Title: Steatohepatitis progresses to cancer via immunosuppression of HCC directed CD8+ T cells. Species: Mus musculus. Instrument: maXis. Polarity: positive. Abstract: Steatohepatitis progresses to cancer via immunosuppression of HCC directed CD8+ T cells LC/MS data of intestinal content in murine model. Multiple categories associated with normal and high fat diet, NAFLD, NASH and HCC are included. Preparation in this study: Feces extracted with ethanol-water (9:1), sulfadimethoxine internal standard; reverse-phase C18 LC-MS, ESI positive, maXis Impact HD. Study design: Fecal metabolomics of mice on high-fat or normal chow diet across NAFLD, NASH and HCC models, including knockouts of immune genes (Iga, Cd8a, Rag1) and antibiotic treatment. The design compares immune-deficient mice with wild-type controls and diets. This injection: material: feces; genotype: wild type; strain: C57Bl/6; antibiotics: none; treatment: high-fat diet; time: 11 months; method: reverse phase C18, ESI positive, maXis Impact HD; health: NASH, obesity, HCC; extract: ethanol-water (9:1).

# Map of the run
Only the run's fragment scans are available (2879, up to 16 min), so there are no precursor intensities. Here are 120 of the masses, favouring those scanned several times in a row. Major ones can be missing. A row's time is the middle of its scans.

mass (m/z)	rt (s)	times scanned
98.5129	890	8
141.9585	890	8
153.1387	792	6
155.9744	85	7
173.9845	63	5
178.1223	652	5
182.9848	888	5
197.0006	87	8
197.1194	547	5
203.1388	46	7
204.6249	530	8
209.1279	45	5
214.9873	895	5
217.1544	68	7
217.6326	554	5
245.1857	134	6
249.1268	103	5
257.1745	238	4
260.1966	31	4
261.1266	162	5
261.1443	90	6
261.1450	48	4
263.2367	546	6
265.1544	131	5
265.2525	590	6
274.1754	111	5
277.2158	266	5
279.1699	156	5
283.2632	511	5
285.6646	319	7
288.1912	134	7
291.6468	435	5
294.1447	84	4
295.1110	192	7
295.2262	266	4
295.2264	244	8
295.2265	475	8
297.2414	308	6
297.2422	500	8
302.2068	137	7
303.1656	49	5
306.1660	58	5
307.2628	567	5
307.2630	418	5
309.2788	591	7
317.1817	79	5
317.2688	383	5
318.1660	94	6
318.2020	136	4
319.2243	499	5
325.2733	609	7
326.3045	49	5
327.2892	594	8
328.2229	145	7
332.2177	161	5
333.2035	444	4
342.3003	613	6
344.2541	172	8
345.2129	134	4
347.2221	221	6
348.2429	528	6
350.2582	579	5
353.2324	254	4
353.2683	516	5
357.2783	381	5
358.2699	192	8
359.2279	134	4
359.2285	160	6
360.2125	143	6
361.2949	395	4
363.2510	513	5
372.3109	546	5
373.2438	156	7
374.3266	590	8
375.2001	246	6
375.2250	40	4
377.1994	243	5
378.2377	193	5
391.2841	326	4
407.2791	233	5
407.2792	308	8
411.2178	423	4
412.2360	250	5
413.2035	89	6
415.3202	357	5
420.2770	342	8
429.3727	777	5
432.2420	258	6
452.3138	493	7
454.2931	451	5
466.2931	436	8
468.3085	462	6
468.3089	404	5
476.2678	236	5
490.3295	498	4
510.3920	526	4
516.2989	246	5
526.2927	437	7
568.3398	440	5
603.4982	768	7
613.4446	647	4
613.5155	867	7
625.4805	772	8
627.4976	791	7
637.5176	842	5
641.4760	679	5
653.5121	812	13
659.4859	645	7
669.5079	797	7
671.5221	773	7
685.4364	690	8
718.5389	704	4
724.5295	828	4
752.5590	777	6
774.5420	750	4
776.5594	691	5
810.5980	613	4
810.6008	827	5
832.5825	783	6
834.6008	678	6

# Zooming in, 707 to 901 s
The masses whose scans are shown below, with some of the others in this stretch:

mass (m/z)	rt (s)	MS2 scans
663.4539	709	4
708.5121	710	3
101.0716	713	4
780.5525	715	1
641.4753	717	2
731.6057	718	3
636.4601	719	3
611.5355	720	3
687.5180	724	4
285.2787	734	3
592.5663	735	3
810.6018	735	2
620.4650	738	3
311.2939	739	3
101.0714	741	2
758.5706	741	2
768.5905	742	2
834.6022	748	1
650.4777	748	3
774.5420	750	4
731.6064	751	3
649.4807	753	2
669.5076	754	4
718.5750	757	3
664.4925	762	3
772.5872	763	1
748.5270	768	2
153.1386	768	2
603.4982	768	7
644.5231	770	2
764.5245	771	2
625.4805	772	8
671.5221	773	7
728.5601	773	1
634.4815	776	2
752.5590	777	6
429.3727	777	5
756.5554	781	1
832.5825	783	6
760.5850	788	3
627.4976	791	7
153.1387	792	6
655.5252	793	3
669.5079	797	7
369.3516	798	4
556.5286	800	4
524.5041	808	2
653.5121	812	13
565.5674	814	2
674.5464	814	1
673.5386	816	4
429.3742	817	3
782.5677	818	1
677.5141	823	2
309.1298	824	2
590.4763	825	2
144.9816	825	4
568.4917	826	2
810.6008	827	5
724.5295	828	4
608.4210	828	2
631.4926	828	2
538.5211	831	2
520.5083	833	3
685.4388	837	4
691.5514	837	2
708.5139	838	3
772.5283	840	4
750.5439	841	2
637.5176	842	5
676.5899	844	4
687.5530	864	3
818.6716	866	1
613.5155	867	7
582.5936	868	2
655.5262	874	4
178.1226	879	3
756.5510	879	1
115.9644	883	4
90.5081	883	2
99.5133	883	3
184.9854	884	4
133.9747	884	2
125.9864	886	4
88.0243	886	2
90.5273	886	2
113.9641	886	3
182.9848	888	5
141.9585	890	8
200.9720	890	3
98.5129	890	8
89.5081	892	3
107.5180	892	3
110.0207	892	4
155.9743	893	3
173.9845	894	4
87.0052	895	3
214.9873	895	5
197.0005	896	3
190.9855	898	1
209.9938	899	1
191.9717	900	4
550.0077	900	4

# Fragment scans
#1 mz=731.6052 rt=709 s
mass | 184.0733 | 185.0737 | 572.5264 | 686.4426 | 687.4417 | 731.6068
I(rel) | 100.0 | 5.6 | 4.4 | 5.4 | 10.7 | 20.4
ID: Fragments are those of a sphingomyelin. Mass fits SM 36:1;O2, C41H83N2O6P, as [M+H]+.
Peaks: 184.0733: C5H15NO4P+; 731.6068: C41H84N2O6P+ (precursor)

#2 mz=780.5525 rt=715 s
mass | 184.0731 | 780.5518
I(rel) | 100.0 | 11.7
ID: Ion C44H79NO8P+, likely [M+H]+ of C44H78NO8P; structure open. Estimated probability 0.98. Likely class: Glycerophospholipids.
Peaks: 184.0731: C5H15NO4P+; 780.5518: C44H79NO8P+ (precursor)

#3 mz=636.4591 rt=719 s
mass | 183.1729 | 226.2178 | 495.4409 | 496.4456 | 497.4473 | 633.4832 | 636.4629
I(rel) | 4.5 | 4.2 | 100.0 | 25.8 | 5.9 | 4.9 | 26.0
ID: Lipid: PE 28:0 (C33H66NO8P, [M+H]+).
Peaks: 226.2178: C14H28NO+; 495.4409: C31H59O4+ (C2H8NO4P lost); 636.4629: C33H67NO8P+ (precursor)

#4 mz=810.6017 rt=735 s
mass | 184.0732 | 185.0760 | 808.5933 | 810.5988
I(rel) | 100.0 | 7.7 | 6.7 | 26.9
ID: [M+H]+ of PC 38:4, C46H84NO8P (rule-based lipid annotation).
Peaks: 184.0732: C5H15NO4P+; 810.5988: C46H85NO8P+ (precursor)

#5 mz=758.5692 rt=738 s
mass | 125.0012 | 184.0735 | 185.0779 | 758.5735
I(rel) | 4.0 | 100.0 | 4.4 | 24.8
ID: Lipid: PC 34:2 (C42H80NO8P, [M+H]+).
Peaks: 184.0735: C5H15NO4P+; 758.5735: C42H81NO8P+ (precursor)

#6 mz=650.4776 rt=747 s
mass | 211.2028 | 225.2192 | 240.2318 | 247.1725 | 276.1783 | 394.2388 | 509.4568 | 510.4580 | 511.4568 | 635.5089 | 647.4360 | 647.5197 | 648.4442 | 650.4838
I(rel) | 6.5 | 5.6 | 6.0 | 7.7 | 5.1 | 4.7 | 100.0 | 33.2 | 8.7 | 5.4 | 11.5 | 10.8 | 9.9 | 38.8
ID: Level 3: PE 29:0 | C34H68NO8P | [M+H]+. Sum composition; the individual chains are not resolved.
Peaks: 240.2318: C15H30NO+; 509.4568: C32H61O4+ (C2H8NO4P lost); 650.4838: C34H69NO8P+ (precursor)

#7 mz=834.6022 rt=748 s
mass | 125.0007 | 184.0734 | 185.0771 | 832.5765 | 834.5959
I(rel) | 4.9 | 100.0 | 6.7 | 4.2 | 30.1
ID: [M+H]+ of PC 40:6, C48H84NO8P. Estimated probability 0.97.
Peaks: 125.0007: C2H6O4P+; 184.0734: C5H15NO4P+; 834.5959: C48H85NO8P+ (precursor)

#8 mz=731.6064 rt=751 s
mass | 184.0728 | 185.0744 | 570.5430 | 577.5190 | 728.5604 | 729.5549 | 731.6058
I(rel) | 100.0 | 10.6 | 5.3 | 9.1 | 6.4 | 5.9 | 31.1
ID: [M+H]+ of SM 36:1;O2, C41H83N2O6P (rule-based lipid annotation).
Peaks: 184.0728: C5H15NO4P+; 731.6058: C41H84N2O6P+ (precursor)

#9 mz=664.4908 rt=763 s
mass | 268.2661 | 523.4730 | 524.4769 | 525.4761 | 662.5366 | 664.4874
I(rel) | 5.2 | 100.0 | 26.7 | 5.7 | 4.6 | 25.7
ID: PE 30:0, C35H70NO8P, [M+H]+; phosphatidylethanolamine by its class-specific fragments.
Peaks: 523.4730: C33H63O4+ (C2H8NO4P lost); 664.4874: C35H71NO8P+ (precursor)

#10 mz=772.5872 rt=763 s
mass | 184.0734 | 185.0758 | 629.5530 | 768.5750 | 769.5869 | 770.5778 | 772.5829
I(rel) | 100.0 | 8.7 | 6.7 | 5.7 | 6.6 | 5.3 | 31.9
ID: Best ion formula, uncertain: C43H83NO8P+. Estimated probability 0.86. Likely class: Glycerophospholipids. This scan alone may not settle the call.
Peaks: 184.0734: C5H15NO4P+; 629.5530: C41H73O4+; 772.5829: C43H83NO8P+ (precursor)

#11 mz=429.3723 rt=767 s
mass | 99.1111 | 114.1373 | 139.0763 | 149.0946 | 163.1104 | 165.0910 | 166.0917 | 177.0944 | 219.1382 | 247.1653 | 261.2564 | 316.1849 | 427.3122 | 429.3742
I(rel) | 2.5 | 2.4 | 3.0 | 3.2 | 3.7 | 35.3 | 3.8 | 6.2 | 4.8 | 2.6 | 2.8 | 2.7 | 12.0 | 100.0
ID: Ion formula C29H49O2+; adduct and structure open. Estimated probability 0.98.
Peaks: 139.0763: C8H11O2+; 165.0910: C10H13O2+; 219.1382: C14H19O2+; 429.3742: C29H49O2+ (precursor)

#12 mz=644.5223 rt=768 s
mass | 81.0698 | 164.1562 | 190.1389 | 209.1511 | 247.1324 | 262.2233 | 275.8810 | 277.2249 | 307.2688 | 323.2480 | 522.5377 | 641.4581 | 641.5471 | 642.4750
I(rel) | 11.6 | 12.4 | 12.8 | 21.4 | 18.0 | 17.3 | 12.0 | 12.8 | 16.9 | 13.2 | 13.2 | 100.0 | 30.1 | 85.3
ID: By mass alone: 81.0698 C6H9+.

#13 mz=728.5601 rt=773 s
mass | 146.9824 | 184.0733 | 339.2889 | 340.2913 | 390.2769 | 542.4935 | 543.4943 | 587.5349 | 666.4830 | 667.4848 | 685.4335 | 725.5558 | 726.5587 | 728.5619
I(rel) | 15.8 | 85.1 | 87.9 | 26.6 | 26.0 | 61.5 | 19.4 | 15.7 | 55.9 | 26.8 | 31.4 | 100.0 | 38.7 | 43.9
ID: Ion formula C41H79NO7P+; adduct and structure open.

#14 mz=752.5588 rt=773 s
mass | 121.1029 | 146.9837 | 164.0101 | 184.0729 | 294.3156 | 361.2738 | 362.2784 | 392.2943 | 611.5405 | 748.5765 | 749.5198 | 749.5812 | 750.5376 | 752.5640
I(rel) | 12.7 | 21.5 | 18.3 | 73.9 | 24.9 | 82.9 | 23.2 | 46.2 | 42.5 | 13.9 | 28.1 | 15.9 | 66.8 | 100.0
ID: Ion formula C43H79NO7P+; adduct and structure open. Estimated probability 0.97. Likely class: Glycerophospholipids.
Peaks: 146.9837: C4H4O4P+; 164.0101: C4H7NO4P+; 184.0729: C5H15NO4P+; 294.3156: C20H40N+; 361.2738: C23H37O3+; 611.5405: C41H71O3+ (C2H8NO4P lost); 752.5640: C43H79NO7P+ (precursor)

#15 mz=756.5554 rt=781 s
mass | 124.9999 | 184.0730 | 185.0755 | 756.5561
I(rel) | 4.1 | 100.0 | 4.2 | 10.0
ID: Ion C42H79NO8P+, likely [M+H]+ of C42H78NO8P; structure open. Estimated probability 0.98. Likely class: Glycerophospholipids.
Peaks: 124.9999: C2H6O4P+; 184.0730: C5H15NO4P+; 756.5561: C42H79NO8P+ (precursor)

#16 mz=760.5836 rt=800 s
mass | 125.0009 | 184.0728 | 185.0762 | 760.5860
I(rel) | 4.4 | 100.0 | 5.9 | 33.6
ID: Ion C42H83NO8P+, likely [M+H]+ of C42H82NO8P; structure open. Estimated probability 0.96. Likely class: Glycerophospholipids.
Peaks: 125.0009: C2H6O4P+; 184.0728: C5H15NO4P+; 760.5860: C42H83NO8P+ (precursor)

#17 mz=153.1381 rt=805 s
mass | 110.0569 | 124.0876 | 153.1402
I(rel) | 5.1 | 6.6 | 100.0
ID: Best ion formula, uncertain: C9H17N2+. This scan alone may not settle the call.

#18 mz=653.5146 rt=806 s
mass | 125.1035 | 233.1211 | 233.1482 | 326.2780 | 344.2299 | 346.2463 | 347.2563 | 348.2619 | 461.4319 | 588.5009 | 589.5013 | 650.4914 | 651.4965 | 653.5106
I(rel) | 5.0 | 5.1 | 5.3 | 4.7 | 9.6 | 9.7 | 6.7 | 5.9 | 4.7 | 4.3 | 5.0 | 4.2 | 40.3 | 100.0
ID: Mass differences fit CH2O2 + H2O to 589.5013.

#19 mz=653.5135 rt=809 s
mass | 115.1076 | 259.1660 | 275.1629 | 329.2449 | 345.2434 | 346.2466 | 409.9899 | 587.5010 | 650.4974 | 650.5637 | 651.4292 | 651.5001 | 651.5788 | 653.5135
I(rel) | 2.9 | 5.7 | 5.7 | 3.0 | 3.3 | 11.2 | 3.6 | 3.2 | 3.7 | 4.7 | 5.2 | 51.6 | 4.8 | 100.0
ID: Best ion formula, uncertain: C40H70NaO5+. This ion alone may not settle the call.

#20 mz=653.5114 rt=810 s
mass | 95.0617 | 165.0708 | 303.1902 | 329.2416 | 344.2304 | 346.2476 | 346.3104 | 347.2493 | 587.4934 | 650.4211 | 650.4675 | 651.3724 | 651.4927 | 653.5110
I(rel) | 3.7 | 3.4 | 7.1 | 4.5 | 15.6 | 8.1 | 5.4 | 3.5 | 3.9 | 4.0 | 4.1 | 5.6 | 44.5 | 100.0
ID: Best ion formula, uncertain: C40H70NaO5+. This ion alone may not settle the call.

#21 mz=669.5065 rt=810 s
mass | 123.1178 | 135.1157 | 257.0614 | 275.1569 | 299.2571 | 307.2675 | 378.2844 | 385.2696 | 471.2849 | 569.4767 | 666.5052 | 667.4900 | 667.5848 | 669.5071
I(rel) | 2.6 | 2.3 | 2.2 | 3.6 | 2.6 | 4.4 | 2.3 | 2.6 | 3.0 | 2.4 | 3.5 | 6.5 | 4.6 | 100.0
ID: No confident match or formula.

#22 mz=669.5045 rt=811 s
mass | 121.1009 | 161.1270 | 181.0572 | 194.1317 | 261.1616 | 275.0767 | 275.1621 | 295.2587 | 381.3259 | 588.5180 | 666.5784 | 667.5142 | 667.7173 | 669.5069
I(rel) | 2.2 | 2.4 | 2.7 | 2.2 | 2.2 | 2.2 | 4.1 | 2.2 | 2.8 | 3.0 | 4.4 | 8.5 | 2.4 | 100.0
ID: By mass alone: 121.1009 C9H13+.

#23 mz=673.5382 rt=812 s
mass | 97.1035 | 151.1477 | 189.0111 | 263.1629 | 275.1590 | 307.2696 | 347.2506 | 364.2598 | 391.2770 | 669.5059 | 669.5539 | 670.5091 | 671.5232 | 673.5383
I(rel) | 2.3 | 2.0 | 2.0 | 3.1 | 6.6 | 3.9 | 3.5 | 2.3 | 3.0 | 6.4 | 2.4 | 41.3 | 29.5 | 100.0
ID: Best ion formula, uncertain: C42H73O6+. This scan alone may not settle the call.

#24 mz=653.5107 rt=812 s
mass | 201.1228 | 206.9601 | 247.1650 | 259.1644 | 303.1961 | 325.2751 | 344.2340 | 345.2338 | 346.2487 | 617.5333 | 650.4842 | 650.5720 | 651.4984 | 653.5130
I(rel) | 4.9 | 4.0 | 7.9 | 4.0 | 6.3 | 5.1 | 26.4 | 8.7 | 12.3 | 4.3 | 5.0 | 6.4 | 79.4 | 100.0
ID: Best ion formula, uncertain: C40H70NaO5+. This ion alone may not settle the call.

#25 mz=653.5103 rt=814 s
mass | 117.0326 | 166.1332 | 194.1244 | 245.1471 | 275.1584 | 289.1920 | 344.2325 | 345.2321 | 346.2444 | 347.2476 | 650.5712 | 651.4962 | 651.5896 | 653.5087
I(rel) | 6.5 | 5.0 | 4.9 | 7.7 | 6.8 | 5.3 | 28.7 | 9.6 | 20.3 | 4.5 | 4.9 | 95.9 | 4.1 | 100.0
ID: Best ion formula, uncertain: C40H70NaO5+. This ion alone may not settle the call.

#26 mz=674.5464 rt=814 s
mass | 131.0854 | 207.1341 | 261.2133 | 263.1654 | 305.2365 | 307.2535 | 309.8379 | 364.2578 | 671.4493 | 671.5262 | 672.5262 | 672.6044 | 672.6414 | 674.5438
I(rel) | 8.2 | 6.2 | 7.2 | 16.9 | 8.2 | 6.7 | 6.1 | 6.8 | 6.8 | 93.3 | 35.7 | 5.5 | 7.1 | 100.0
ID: Best ion formula, uncertain: C42H73O6+. What was isolated is the M+1 isotope of that ion.

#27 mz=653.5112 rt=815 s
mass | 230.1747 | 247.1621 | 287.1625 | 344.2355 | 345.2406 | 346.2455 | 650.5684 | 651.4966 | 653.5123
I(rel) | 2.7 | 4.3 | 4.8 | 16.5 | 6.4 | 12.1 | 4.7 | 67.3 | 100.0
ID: Best ion formula, uncertain: C40H70NaO5+.

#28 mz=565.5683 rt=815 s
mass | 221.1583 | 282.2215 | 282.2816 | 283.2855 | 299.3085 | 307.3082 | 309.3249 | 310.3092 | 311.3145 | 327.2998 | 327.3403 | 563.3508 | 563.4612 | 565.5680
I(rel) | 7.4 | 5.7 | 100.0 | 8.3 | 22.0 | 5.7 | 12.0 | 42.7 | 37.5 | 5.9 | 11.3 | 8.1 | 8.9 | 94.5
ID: Ion formula C36H73N2O2+; adduct and structure open. This scan alone may not settle the call.

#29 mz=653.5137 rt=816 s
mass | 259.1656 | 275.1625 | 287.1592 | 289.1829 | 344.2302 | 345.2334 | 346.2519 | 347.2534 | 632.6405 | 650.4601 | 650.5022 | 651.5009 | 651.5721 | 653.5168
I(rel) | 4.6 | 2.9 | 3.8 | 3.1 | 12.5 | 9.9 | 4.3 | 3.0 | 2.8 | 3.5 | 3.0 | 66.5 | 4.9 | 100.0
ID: Candidate ion formulas, none certain: C34H73N2O7S+, score 0.09.

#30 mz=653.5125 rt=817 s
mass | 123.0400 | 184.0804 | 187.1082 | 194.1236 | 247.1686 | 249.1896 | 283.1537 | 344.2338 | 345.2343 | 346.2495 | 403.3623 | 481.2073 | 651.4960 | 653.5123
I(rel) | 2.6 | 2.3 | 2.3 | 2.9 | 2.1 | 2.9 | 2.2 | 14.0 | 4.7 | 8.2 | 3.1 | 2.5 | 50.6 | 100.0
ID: Best ion formula, uncertain: C40H70NaO5+. This ion alone may not settle the call.

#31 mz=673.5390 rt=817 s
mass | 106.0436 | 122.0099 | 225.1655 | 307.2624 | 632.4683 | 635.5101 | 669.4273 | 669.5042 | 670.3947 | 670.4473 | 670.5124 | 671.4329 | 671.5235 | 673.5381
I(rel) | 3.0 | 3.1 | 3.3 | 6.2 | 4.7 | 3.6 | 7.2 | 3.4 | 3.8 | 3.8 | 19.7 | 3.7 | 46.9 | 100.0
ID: Best ion formula, uncertain: C42H73O6+. This scan alone may not settle the call.

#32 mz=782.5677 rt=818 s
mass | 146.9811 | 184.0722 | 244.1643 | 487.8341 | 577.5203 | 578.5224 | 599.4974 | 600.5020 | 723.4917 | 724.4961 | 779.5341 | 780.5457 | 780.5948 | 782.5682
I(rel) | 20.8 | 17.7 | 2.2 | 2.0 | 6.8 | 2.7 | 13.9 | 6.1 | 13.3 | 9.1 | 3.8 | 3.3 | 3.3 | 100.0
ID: Best ion formula, uncertain: C42H82NNaO8P+. Estimated probability 0.71. Likely class: Glycerophospholipids. This scan alone may not settle the call.
Peaks: 146.9811: C2H5NaO4P+; 577.5203: C37H69O4+; 723.4917: C39H73NaO8P+ (C3H9N lost); 782.5682: C42H82NNaO8P+ (precursor)

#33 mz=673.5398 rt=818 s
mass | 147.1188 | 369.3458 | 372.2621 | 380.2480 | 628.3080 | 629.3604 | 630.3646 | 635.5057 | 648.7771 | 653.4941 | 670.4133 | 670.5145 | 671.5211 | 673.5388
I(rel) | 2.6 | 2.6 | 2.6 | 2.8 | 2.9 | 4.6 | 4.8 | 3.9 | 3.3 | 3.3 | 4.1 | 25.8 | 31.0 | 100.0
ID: Best ion formula, uncertain: C42H73O6+. This scan alone may not settle the call.

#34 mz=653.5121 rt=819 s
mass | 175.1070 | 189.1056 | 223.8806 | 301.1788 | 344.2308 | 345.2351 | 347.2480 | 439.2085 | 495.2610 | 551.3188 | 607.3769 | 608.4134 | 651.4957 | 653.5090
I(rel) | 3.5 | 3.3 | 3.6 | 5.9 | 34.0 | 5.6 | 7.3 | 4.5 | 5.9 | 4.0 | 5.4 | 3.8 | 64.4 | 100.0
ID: Best ion formula, uncertain: C40H70NaO5+. This ion alone may not settle the call.

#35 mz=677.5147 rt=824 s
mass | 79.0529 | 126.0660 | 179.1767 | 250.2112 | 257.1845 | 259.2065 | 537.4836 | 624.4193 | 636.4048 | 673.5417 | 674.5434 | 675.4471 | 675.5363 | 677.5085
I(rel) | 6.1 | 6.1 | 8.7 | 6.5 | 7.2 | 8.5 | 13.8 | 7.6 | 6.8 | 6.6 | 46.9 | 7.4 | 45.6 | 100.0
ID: By mass alone: 126.0660 C5H8N3O+.

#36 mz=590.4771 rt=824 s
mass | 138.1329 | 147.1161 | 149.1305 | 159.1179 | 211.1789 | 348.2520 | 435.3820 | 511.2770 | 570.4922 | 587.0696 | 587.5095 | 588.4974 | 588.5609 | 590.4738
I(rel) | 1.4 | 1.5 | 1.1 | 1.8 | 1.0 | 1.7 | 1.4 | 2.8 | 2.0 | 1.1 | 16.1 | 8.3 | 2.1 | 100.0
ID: Best ion formula, uncertain: C34H65NNaO5+. This scan alone may not settle the call.

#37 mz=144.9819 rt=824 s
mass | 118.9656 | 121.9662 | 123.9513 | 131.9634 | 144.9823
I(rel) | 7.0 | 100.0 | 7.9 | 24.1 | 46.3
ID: Best ion formula, uncertain: C2H7ClO3P+. Some main peaks are unassigned, so the spectrum may be mixed.

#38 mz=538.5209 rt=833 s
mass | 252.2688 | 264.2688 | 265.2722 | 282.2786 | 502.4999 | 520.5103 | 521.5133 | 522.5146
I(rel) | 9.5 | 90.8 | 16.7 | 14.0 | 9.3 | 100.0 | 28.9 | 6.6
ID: The fragments point to ceramide: Cer 18:1;O2/16:0, C34H67NO3, [M+H]+.
Peaks: 252.2688: C17H34N+; 264.2688: C18H34N+; 282.2786: C18H36NO+; 502.4999: C34H64NO+ (2 H2O lost); 520.5103: C34H66NO2+ (H2O lost)

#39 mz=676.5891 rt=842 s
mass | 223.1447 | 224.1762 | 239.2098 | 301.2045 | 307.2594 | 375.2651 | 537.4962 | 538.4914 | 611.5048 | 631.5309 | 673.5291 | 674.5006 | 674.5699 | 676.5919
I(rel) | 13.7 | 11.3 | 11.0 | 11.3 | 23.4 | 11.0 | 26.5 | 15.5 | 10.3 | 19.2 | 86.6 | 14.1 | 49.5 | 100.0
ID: Mass differences fit C2H7N to 631.5309.

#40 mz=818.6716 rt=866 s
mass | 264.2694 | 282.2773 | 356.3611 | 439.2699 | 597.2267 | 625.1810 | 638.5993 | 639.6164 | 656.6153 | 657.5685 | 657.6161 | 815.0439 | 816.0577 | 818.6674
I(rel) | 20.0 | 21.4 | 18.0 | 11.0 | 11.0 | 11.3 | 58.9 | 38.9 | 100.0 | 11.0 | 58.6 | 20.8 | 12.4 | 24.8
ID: Ion formula C46H92NO10+; adduct and structure open.

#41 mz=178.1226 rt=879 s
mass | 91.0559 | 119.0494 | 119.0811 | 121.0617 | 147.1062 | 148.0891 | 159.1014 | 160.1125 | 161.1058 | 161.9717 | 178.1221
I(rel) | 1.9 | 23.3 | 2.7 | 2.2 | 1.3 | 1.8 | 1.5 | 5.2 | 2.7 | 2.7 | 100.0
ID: Ion C11H16NO+, likely [M+H]+ of C11H15NO; structure open. Estimated probability 0.96.
Peaks: 119.0494: C8H7O+ (C3H9N lost); 160.1125: C11H14N+ (H2O lost); 178.1221: C11H16NO+ (precursor)

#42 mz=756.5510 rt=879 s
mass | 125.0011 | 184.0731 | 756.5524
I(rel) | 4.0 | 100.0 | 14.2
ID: Ion C42H79NO8P+, likely [M+H]+ of C42H78NO8P; structure open. Estimated probability 0.98. Likely class: Glycerophospholipids.
Peaks: 184.0731: C5H15NO4P+; 756.5524: C42H79NO8P+ (precursor)

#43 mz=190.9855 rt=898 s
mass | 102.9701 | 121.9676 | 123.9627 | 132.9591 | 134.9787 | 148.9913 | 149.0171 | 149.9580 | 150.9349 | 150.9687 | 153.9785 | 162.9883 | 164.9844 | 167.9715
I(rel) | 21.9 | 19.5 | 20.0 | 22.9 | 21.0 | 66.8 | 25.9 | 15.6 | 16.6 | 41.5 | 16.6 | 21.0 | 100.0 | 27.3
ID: Likely inorganic or metal-containing ion. Estimated probability 0.65.

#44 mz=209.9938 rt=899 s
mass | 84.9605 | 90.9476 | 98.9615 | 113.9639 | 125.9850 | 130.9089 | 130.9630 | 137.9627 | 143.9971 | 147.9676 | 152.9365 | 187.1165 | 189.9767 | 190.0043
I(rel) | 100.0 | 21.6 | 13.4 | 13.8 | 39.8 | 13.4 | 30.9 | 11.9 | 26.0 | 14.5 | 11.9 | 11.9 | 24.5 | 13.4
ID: Likely inorganic or metal-containing ion. Estimated probability 0.65.

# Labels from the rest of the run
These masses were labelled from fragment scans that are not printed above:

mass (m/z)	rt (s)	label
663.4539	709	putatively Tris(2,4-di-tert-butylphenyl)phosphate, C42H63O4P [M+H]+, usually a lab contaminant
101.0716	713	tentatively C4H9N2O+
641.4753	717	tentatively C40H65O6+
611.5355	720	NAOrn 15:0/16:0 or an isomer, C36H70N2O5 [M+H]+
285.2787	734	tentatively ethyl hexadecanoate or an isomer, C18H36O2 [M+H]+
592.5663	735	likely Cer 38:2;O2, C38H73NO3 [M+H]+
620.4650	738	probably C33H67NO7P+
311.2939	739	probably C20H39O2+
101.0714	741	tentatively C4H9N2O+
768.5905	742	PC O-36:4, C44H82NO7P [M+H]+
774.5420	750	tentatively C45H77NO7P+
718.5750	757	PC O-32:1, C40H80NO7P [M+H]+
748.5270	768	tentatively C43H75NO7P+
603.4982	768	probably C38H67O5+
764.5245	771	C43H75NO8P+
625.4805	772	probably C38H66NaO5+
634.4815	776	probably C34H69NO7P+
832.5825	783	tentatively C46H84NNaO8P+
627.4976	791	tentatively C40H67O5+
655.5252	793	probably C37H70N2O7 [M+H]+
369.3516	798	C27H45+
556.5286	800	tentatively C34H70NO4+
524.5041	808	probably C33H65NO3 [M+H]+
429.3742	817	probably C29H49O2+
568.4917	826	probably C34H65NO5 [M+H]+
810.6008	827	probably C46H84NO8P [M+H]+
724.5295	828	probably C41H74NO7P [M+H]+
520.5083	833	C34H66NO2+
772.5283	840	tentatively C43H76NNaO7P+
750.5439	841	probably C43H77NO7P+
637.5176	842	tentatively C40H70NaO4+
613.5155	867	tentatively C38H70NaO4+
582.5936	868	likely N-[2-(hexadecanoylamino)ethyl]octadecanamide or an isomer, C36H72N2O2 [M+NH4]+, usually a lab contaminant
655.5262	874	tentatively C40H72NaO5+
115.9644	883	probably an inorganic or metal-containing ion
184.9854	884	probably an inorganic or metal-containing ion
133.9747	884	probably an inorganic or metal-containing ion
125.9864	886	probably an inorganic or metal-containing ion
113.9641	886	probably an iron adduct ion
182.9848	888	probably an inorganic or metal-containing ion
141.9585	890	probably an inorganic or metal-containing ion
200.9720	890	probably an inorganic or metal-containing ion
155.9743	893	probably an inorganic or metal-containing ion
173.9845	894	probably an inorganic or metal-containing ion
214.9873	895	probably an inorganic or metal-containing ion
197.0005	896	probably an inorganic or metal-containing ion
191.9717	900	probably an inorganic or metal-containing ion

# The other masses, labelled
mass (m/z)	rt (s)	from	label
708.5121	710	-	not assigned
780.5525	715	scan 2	probably C44H78NO8P [M+H]+
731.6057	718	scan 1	SM 36:1;O2, C41H83N2O6P [M+H]+
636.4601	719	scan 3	PE 28:0, C33H66NO8P [M+H]+
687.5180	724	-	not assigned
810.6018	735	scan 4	PC 38:4, C46H84NO8P [M+H]+
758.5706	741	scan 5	PC 34:2, C42H80NO8P [M+H]+
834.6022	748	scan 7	PC 40:6, C48H84NO8P [M+H]+
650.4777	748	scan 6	PE 29:0, C34H68NO8P [M+H]+
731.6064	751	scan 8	SM 36:1;O2, C41H83N2O6P [M+H]+
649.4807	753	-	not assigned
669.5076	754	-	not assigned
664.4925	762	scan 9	PE 30:0, C35H70NO8P [M+H]+
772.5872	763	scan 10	tentatively C43H83NO8P+
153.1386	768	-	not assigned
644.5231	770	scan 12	not assigned
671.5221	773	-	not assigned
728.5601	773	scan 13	probably C41H79NO7P+
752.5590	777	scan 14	C43H79NO7P+
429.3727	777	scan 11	C29H49O2+
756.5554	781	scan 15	probably C42H78NO8P [M+H]+
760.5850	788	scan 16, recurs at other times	probably C42H82NO8P [M+H]+ (perhaps background, or a peak's tail)
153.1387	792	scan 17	tentatively C9H17N2+
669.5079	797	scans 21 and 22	not assigned
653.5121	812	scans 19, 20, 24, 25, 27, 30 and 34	tentatively C40H70NaO5+
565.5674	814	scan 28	probably C36H73N2O2+
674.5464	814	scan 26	perhaps an isotope peak of C42H73O6+
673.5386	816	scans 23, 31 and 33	tentatively C42H73O6+
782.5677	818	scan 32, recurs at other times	tentatively C42H82NNaO8P+ (perhaps background, or a peak's tail)
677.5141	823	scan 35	not assigned
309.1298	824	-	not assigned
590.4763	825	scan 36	tentatively C34H65NNaO5+
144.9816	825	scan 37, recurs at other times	tentatively C2H7ClO3P+ (the spectrum may be mixed) (perhaps background, or a peak's tail)
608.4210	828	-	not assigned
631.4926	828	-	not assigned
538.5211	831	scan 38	Cer 18:1;O2/16:0, C34H67NO3 [M+H]+
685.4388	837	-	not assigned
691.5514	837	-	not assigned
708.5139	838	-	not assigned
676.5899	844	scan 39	not assigned
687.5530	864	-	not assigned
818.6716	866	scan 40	probably C46H92NO10+
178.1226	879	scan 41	probably C11H15NO [M+H]+
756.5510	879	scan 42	probably C42H78NO8P [M+H]+
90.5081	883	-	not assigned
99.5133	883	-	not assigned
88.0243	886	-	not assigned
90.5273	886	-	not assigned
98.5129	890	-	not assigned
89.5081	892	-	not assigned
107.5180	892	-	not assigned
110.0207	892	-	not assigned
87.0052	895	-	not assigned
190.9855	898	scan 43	probably an inorganic or metal-containing ion
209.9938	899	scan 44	probably an inorganic or metal-containing ion
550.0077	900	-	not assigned